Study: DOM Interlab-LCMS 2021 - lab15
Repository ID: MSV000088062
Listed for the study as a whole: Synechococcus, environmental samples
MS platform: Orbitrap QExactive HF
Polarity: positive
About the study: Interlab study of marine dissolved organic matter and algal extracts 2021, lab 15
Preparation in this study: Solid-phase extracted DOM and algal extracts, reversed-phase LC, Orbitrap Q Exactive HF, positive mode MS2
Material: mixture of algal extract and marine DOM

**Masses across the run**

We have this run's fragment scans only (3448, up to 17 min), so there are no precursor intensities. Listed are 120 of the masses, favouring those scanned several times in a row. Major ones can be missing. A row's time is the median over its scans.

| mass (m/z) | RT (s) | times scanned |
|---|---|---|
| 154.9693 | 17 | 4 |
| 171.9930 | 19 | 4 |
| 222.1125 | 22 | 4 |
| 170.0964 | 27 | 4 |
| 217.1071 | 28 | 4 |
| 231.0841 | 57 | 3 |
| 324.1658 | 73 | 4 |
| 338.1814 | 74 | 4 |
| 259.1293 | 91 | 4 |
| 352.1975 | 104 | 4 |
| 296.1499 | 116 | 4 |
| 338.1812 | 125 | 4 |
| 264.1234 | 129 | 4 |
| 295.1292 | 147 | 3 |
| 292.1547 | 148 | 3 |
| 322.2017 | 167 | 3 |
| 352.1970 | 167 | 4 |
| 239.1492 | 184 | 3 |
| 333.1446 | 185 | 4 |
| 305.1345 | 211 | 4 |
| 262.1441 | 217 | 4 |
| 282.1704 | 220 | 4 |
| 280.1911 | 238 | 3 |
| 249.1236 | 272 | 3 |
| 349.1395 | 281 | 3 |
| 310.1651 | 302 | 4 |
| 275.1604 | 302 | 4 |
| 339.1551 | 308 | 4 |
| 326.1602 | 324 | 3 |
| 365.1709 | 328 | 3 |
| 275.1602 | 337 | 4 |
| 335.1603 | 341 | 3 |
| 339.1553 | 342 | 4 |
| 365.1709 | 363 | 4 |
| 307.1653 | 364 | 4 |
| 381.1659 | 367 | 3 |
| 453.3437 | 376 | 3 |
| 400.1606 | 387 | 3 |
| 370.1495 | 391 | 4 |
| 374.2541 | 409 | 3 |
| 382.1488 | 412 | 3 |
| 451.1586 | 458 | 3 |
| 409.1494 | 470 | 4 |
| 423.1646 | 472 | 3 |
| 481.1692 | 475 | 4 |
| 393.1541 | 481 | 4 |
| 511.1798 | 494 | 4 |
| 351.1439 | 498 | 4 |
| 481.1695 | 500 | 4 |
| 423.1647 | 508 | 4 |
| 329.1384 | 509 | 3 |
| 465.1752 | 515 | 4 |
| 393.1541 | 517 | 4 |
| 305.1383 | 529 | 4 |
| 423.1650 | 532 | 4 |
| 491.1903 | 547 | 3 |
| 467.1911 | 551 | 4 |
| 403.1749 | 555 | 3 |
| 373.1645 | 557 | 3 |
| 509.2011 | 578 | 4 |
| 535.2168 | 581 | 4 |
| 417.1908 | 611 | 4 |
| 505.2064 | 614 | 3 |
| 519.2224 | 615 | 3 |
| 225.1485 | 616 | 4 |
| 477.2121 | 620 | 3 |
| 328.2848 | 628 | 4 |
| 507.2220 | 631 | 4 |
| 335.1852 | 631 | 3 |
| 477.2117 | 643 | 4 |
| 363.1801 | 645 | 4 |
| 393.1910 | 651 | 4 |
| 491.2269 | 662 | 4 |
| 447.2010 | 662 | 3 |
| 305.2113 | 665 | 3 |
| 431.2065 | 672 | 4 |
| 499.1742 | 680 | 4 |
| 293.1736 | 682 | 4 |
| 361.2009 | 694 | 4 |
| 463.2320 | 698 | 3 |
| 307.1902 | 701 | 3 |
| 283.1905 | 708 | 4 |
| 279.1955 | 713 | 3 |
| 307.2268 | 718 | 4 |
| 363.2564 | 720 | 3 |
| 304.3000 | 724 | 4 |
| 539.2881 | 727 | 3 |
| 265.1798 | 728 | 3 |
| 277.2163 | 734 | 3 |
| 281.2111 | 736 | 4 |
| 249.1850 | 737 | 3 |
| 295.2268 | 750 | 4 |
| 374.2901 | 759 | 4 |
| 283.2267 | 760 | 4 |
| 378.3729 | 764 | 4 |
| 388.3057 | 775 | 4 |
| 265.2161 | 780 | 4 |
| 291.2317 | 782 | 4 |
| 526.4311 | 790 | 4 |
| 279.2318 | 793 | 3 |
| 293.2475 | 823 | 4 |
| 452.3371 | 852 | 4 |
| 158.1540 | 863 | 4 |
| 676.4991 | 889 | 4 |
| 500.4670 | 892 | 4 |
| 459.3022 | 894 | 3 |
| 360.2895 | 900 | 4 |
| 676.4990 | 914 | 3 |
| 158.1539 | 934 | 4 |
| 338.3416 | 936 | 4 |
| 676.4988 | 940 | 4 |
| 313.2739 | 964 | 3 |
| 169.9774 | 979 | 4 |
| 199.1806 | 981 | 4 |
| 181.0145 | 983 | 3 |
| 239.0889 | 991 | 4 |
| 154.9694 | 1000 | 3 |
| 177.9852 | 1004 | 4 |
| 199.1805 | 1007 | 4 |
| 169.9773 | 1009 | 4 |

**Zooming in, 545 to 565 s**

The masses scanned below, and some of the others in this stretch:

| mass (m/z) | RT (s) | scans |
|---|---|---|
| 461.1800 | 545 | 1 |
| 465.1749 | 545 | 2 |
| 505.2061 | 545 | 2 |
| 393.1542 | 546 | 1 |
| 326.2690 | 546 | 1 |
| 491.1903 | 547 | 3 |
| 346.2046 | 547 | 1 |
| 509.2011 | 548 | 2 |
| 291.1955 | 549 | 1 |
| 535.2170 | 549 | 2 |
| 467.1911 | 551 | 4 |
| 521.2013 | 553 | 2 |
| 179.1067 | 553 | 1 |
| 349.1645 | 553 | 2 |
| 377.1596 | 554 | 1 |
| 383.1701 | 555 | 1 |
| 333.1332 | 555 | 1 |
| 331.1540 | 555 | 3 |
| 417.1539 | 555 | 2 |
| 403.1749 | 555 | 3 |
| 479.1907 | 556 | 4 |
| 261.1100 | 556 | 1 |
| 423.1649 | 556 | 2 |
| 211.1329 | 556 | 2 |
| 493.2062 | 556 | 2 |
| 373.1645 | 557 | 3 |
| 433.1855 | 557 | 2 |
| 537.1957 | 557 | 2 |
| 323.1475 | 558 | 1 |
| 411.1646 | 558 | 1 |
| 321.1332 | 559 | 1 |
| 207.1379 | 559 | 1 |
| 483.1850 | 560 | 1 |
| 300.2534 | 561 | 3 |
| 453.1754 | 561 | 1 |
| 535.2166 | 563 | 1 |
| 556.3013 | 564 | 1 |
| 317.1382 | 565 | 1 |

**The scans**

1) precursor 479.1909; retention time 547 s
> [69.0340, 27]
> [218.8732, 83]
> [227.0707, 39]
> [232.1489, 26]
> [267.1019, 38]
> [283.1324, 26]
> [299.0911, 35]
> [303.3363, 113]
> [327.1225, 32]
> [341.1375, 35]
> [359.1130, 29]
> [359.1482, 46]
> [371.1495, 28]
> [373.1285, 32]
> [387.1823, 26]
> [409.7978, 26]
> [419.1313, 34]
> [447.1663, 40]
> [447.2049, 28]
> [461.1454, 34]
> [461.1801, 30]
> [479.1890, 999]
Neutral losses: H2O to 461.1801, CH4O to 447.1663. Fragments with one fitting formula: 69.0340 C4H5O+.

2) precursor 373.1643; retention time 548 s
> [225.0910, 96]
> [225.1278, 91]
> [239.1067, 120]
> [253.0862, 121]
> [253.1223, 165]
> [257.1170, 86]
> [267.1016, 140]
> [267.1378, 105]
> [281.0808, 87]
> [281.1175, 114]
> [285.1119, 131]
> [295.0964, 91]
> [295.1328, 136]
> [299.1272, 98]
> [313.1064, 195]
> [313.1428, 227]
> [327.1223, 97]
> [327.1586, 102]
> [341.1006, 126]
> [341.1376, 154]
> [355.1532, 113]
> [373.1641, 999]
Best ion formula, uncertain: C21H25O6+. (p = 0.88).
Assigned peaks: 225.0910 C15H13O2+; 225.1278 C16H17O+; 239.1067 C16H15O2+; 253.0862 C16H13O3+; 253.1223 C17H17O2+; 257.1170 C16H17O3+; 267.1016 C17H15O3+; 267.1378 C18H19O2+; 281.1175 C18H17O3+; 285.1119 C17H17O4+; 295.0964 C18H15O4+; 295.1328 C19H19O3+; 299.1272 C18H19O4+; 313.1064 C18H17O5+; 313.1428 C19H21O4+; 327.1223 C19H19O5+; 327.1586 C20H23O4+; 373.1641 precursor

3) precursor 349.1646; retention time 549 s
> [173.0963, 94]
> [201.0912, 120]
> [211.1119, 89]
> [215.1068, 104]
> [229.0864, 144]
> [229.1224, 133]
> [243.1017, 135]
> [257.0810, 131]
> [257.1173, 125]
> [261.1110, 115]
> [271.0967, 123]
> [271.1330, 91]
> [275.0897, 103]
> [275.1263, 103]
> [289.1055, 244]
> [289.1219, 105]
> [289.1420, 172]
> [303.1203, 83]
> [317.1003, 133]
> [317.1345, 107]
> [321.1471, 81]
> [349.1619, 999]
No confident match or formula.

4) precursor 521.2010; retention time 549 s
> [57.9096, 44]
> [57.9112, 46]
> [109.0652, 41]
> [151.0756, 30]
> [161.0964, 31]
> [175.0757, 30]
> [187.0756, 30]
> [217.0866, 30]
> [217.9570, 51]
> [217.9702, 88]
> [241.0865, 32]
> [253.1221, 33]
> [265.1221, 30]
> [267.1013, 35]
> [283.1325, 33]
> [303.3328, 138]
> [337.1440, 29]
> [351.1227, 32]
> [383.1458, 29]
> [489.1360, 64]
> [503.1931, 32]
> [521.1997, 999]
Best ion formula, uncertain: C26H33O11+. (p = 0.57).
Candidates for C26H32O11 [M+H]+, with the chance of each: Symplocosin, COc1cc(C2OCC3C(c4ccc(OC5OC(CO)C(O)C(O)C5O)c(OC)c4)OCC23)ccc1O (0.15); something else (0.85)
Assigned peaks: 109.0652 C7H9O+; 151.0756 C9H11O2+; 161.0964 C11H13O+; 175.0757 C11H11O2+; 187.0756 C12H11O2+; 217.0866 C13H13O3+; 241.0865 C15H13O3+; 253.1221 C17H17O2+; 265.1221 C18H17O2+; 267.1013 C17H15O3+; 283.1325 C18H19O3+; 337.1440 C21H21O4+; 503.1931 C26H31O10+; 521.1997 precursor

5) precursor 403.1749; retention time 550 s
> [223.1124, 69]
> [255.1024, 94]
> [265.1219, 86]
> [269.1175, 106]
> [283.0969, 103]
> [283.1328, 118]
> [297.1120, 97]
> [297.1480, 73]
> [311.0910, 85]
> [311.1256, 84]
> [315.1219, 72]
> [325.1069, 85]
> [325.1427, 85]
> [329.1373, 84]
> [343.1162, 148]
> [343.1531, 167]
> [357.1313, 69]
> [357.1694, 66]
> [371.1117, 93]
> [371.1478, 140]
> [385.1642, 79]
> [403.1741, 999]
C22H27O7+; most likely C22H26O7 as [M+H]+. No structure assigned. (p = 0.94).
Assigned peaks: 223.1124 C16H15O+; 255.1024 C16H15O3+; 265.1219 C18H17O2+; 269.1175 C17H17O3+; 283.0969 C17H15O4+; 283.1328 C18H19O3+; 297.1120 C18H17O4+; 297.1480 C19H21O3+; 325.1069 C19H17O5+; 357.1694 C21H25O5+; 385.1642 C22H25O6+; 403.1741 precursor

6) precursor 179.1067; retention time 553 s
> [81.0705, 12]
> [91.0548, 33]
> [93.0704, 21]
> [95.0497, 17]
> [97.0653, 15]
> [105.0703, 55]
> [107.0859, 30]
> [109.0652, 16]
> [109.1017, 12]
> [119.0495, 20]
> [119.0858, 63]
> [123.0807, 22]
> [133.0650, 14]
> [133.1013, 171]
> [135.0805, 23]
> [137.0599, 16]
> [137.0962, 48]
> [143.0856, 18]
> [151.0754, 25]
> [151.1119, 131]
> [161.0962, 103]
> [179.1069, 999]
The ion is C11H15O2+. (p = 1.00).
Assigned peaks: 81.0705 C6H9+; 91.0548 C7H7+; 93.0704 C7H9+; 95.0497 C6H7O+; 97.0653 C6H9O+; 105.0703 C8H9+; 107.0859 C8H11+; 109.0652 C7H9O+; 109.1017 C8H13+; 119.0495 C8H7O+; 119.0858 C9H11+; 123.0807 C8H11O+; 133.0650 C9H9O+; 133.1013 C10H13+; 135.0805 C9H11O+; 137.0599 C8H9O2+; 137.0962 C9H13O+; 143.0856 C11H11+; 151.0754 C9H11O2+; 151.1119 C10H15O+; 161.0962 C11H13O+; 179.1069 precursor

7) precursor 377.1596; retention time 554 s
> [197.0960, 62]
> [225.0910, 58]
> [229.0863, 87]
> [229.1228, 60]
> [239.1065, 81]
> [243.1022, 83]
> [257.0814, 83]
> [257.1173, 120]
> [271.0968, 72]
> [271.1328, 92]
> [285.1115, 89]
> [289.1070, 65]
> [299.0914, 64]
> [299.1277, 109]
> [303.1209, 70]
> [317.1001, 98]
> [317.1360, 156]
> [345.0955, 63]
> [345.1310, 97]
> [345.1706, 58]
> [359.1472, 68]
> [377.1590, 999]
C20H25O7+; most likely C20H24O7 as [M+H]+. No structure assigned. (p = 0.74).
Assigned peaks: 197.0960 C14H13O+; 225.0910 C15H13O2+; 229.0863 C14H13O3+; 229.1228 C15H17O2+; 239.1065 C16H15O2+; 243.1022 C15H15O3+; 257.0814 C15H13O4+; 257.1173 C16H17O3+; 271.0968 C16H15O4+; 271.1328 C17H19O3+; 289.1070 C16H17O5+; 299.0914 C17H15O5+; 299.1277 C18H19O4+; 377.1590 precursor

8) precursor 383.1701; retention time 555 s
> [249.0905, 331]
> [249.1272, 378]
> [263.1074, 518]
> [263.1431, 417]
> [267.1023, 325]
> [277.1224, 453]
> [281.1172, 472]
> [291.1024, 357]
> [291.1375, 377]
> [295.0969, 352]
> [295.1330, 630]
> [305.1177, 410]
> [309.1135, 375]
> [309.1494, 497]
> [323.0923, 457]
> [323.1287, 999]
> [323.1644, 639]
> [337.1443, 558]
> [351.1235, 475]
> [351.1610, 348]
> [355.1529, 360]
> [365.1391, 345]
Best ion formula, uncertain: C19H27O8+. This ion alone may not settle the call.

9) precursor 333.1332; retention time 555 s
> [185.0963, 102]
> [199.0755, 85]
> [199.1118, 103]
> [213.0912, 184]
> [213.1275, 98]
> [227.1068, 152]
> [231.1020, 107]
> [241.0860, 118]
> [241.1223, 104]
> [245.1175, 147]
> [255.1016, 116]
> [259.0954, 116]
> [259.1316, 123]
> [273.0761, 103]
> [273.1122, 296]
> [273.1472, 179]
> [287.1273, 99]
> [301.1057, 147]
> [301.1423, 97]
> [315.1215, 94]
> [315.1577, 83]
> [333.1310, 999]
Neutral losses: CH2O2 to 287.1273, C2H4O2 to 273.1122.

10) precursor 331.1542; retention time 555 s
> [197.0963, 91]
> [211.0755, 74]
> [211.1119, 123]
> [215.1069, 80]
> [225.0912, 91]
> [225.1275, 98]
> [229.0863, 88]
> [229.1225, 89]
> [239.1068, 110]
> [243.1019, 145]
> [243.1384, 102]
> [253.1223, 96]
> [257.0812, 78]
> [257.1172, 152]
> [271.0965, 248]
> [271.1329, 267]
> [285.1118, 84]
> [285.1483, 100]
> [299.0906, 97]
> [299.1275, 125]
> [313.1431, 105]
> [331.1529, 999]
The ion is C19H23O5+. (p = 1.00).
Assigned peaks: 197.0963 C14H13O+; 211.0755 C14H11O2+; 211.1119 C15H15O+; 215.1069 C14H15O2+; 225.0912 C15H13O2+; 225.1275 C16H17O+; 229.0863 C14H13O3+; 229.1225 C15H17O2+; 239.1068 C16H15O2+; 243.1019 C15H15O3+; 243.1384 C16H19O2+; 253.1223 C17H17O2+; 257.0812 C15H13O4+; 257.1172 C16H17O3+; 271.0965 C16H15O4+; 271.1329 C17H19O3+; 285.1118 C17H17O4+; 285.1483 C18H21O3+; 299.1275 C18H19O4+; 313.1431 C19H21O4+; 331.1529 precursor

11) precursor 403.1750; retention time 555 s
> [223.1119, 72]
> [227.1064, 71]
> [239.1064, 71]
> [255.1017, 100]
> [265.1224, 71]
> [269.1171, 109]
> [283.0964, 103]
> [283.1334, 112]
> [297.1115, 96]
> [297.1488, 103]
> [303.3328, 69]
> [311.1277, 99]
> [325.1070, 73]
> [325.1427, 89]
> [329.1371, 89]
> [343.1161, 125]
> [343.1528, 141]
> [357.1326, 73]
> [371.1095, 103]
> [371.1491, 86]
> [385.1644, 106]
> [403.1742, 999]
C22H27O7+; most likely C22H26O7 as [M+H]+. No structure assigned. (p = 0.80).
Assigned peaks: 223.1119 C16H15O+; 227.1064 C15H15O2+; 239.1064 C16H15O2+; 255.1017 C16H15O3+; 265.1224 C18H17O2+; 269.1171 C17H17O3+; 283.0964 C17H15O4+; 283.1334 C18H19O3+; 297.1115 C18H17O4+; 297.1488 C19H21O3+; 311.1277 C19H19O4+; 325.1070 C19H17O5+; 357.1326 C20H21O6+; 371.1491 C21H23O6+; 385.1644 C22H25O6+; 403.1742 precursor

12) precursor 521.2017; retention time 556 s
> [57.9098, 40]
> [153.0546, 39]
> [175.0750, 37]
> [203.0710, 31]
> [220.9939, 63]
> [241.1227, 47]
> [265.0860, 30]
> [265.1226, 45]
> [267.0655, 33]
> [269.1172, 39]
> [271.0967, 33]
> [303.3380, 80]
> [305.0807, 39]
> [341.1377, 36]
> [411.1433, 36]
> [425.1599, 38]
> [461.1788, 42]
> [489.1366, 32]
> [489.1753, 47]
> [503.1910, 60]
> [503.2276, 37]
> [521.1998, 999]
The ion is C26H33O11+. (p = 0.92).
Candidates for C26H32O11 [M+H]+, with the chance of each: Matairesinoside, COc1cc(CC2COC(=O)C2Cc2ccc(OC3OC(CO)C(O)C(O)C3O)c(OC)c2)ccc1O (0.24); Dehydrodiconiferyl alcohol 4-O-beta-D-glucopyranoside, COc1cc(C2Oc3c(OC)cc(C=CCO)cc3C2CO)ccc1OC1OC(CO)C(O)C(O)C1O (0.10); Symplocosin, COc1cc(C2OCC3C(c4ccc(OC5OC(CO)C(O)C(O)C5O)c(OC)c4)OCC23)ccc1O (0.08); something else (0.58)
Assigned peaks: 153.0546 C8H9O3+; 175.0750 C11H11O2+; 203.0710 C12H11O3+; 220.9939 C6H5O9+; 241.1227 C16H17O2+; 265.0860 C17H13O3+; 265.1226 C18H17O2+; 267.0655 C16H11O4+; 269.1172 C17H17O3+; 271.0967 C16H15O4+; 341.1377 C20H21O5+; 411.1433 C23H23O7+; 425.1599 C24H25O7+; 489.1753 C25H29O10+; 503.1910 C26H31O10+; 521.1998 precursor

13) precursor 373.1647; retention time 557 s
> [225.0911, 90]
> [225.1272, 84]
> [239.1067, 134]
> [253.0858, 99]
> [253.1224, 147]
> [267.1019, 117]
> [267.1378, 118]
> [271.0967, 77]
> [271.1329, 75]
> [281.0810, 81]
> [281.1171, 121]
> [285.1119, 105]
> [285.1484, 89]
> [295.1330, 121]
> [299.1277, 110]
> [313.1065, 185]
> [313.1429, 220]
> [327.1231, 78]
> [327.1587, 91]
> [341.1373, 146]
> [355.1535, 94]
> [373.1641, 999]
Best ion formula, uncertain: C21H25O6+. (p = 0.88).
Assigned peaks: 225.0911 C15H13O2+; 225.1272 C16H17O+; 239.1067 C16H15O2+; 253.0858 C16H13O3+; 253.1224 C17H17O2+; 267.1019 C17H15O3+; 267.1378 C18H19O2+; 271.0967 C16H15O4+; 271.1329 C17H19O3+; 281.1171 C18H17O3+; 285.1119 C17H17O4+; 285.1484 C18H21O3+; 295.1330 C19H19O3+; 299.1277 C18H19O4+; 313.1065 C18H17O5+; 313.1429 C19H21O4+; 327.1231 C19H19O5+; 327.1587 C20H23O4+; 355.1535 C21H23O5+; 373.1641 precursor

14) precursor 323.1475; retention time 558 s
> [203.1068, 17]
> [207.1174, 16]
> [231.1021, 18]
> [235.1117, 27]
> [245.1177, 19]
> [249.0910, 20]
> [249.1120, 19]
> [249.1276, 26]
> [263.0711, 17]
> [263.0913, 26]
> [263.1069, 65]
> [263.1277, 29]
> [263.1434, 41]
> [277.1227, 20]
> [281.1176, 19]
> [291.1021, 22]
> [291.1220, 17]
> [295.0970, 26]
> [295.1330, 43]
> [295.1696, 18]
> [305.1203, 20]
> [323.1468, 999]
Neutral losses: CH4O to 291.1220, C2H4O2 to 263.1277.

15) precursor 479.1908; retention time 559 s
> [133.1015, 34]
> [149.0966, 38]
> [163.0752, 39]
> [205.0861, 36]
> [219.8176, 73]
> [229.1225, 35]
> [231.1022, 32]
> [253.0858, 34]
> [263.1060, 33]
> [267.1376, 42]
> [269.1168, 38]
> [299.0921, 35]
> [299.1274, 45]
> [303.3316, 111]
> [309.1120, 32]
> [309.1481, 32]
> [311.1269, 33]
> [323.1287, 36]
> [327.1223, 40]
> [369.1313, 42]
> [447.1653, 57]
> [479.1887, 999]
Neutral losses: CH4O to 447.1653, C6H12O6 to 299.1274. Fragments with one fitting formula: 149.0966 C10H13O+, 133.1015 C10H13+.

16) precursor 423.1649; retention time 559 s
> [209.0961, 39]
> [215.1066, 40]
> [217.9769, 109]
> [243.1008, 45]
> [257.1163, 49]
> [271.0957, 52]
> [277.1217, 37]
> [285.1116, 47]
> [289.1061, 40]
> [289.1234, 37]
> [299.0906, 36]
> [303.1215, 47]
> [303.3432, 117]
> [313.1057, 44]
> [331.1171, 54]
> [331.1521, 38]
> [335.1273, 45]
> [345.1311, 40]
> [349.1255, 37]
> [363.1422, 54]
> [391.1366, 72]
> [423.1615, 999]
Unknown.

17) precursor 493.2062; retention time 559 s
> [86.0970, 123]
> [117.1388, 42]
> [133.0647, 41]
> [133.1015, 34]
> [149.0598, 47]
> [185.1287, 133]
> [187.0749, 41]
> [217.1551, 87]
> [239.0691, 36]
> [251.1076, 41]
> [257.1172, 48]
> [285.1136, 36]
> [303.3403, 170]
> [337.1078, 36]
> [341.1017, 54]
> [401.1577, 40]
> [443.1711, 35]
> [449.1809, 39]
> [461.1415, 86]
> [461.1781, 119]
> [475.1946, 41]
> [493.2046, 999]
Fragments with one fitting formula: 133.1015 C10H13+, 117.1388 C6H17N2+, 86.0970 C5H12N+.

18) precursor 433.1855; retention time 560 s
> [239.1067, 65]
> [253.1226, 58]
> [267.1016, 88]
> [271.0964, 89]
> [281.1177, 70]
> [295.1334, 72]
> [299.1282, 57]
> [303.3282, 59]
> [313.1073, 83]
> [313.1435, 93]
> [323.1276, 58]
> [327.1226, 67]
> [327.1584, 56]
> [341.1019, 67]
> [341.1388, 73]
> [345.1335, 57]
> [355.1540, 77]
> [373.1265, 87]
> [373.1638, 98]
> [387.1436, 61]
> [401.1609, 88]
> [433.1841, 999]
C23H29O8+; most likely C23H28O8 as [M+H]+. No structure assigned. (p = 0.84).
Candidates for C23H28O8 [M+H]+, with the chance of each: Salvinorin A, COC(=O)C1CC(OC(C)=O)C(=O)C2C1(C)CCC1C(=O)OC(c3ccoc3)CC12C (0.16); something else (0.84)
Assigned peaks: 239.1067 C16H15O2+; 253.1226 C17H17O2+; 267.1016 C17H15O3+; 271.0964 C16H15O4+; 281.1177 C18H17O3+; 295.1334 C19H19O3+; 299.1282 C18H19O4+; 313.1073 C18H17O5+; 313.1435 C19H21O4+; 323.1276 C20H19O4+; 327.1226 C19H19O5+; 327.1584 C20H23O4+; 341.1388 C20H21O5+; 345.1335 C19H21O6+; 355.1540 C21H23O5+; 387.1436 C21H23O7+; 401.1609 C22H25O7+; 433.1841 precursor

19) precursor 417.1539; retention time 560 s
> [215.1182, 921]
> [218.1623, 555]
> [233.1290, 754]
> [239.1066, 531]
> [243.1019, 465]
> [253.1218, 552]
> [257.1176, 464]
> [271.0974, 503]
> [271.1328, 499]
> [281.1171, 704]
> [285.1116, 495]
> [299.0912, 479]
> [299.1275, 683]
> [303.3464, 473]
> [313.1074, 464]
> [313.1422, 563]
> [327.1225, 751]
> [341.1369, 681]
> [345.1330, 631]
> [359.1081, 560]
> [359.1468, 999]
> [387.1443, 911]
Reads as calcium adduct ion (CaC16H29N2O8+). (p = 0.78)

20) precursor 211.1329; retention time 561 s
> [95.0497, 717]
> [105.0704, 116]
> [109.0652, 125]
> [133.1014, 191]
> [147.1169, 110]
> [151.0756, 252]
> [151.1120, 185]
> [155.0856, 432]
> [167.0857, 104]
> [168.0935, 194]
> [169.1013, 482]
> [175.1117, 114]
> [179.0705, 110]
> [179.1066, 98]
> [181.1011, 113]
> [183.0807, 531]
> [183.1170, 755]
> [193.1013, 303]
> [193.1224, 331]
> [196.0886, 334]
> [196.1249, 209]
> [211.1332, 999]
C12H19O3+; most likely C12H18O3 as [M+H]+. No structure assigned.

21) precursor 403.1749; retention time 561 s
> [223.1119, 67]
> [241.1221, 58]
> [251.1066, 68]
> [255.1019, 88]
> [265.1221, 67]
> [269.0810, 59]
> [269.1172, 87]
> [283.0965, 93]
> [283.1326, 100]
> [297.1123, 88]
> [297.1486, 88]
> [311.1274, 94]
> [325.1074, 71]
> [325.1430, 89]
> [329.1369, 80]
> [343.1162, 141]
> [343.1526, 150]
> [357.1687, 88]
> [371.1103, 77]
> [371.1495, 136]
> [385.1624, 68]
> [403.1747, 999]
C22H27O7+; most likely C22H26O7 as [M+H]+. No structure assigned. (p = 0.95).
Assigned peaks: 223.1119 C16H15O+; 241.1221 C16H17O2+; 251.1066 C17H15O2+; 255.1019 C16H15O3+; 265.1221 C18H17O2+; 269.0810 C16H13O4+; 269.1172 C17H17O3+; 283.0965 C17H15O4+; 283.1326 C18H19O3+; 297.1123 C18H17O4+; 297.1486 C19H21O3+; 311.1274 C19H19O4+; 325.1074 C19H17O5+; 325.1430 C20H21O4+; 371.1495 C21H23O6+; 403.1747 precursor

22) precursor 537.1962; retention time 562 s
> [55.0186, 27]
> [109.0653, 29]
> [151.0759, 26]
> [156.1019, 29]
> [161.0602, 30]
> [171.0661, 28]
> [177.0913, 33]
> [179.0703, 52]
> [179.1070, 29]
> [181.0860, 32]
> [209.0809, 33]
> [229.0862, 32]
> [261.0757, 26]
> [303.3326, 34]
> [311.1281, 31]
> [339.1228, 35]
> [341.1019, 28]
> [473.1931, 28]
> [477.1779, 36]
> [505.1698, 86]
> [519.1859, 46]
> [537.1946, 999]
Best ion formula, uncertain: C26H33O12+. (p = 0.78).
Assigned peaks: 55.0186 C3H3O+; 109.0653 C7H9O+; 151.0759 C9H11O2+; 161.0602 C10H9O2+; 171.0661 C8H11O4+; 177.0913 C11H13O2+; 179.0703 C10H11O3+; 179.1070 C11H15O2+; 181.0860 C10H13O3+; 209.0809 C11H13O4+; 229.0862 C14H13O3+; 261.0757 C14H13O5+; 311.1281 C19H19O4+; 339.1228 C20H19O5+; 341.1019 C19H17O6+; 477.1779 C24H29O10+; 505.1698 C25H29O11+; 519.1859 C26H31O11+; 537.1946 precursor

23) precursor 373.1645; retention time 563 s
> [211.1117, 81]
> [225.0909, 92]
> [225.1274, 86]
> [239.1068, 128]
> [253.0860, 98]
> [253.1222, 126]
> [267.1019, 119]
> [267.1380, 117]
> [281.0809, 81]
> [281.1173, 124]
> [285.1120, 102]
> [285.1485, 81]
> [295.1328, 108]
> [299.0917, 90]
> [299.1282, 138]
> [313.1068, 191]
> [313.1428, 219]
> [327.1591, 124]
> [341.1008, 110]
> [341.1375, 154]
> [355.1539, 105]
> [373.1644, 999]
Best ion formula, uncertain: C21H25O6+. (p = 0.88).
Assigned peaks: 211.1117 C15H15O+; 225.0909 C15H13O2+; 225.1274 C16H17O+; 239.1068 C16H15O2+; 253.0860 C16H13O3+; 253.1222 C17H17O2+; 267.1019 C17H15O3+; 267.1380 C18H19O2+; 281.1173 C18H17O3+; 285.1120 C17H17O4+; 285.1485 C18H21O3+; 295.1328 C19H19O3+; 299.0917 C17H15O5+; 299.1282 C18H19O4+; 313.1068 C18H17O5+; 313.1428 C19H21O4+; 327.1591 C20H23O4+; 355.1539 C21H23O5+; 373.1644 precursor

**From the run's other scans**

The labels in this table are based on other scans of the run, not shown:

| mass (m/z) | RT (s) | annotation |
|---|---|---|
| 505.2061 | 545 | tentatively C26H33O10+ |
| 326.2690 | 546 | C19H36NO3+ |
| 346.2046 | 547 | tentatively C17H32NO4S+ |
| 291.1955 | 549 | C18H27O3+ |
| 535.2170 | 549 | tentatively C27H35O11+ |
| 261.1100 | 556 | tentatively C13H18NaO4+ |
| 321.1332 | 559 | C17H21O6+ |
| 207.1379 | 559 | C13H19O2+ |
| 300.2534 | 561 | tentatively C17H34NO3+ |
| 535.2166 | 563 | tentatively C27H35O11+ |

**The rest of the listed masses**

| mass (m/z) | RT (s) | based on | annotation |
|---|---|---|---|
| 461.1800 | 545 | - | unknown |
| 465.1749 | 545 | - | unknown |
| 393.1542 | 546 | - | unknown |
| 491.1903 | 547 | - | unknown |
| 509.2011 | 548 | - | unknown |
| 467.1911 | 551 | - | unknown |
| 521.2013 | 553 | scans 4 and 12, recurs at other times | tentatively C26H33O11+ (perhaps background, or a peak's tail) |
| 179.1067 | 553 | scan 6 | C11H15O2+ |
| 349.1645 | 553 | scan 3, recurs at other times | unknown (perhaps background, or a peak's tail) |
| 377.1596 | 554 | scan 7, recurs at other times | probably C20H24O7 [M+H]+ (perhaps background, or a peak's tail) |
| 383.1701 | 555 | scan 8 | tentatively C19H27O8+ |
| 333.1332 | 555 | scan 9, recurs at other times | unknown (perhaps background, or a peak's tail) |
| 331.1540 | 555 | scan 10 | C19H23O5+ |
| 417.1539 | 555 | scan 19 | probably a calcium adduct ion |
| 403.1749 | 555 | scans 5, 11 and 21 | probably C22H26O7 [M+H]+ |
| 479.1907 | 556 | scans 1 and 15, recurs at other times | unknown (perhaps background, or a peak's tail) |
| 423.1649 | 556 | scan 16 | unknown |
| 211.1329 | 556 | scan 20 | probably C12H18O3 [M+H]+ |
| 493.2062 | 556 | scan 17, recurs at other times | unknown (perhaps background, or a peak's tail) |
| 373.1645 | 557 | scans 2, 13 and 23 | tentatively C21H25O6+ |
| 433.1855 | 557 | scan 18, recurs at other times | probably C23H28O8 [M+H]+ (perhaps background, or a peak's tail) |
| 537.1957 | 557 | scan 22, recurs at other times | tentatively C26H33O12+ (perhaps background, or a peak's tail) |
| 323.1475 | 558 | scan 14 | unknown |
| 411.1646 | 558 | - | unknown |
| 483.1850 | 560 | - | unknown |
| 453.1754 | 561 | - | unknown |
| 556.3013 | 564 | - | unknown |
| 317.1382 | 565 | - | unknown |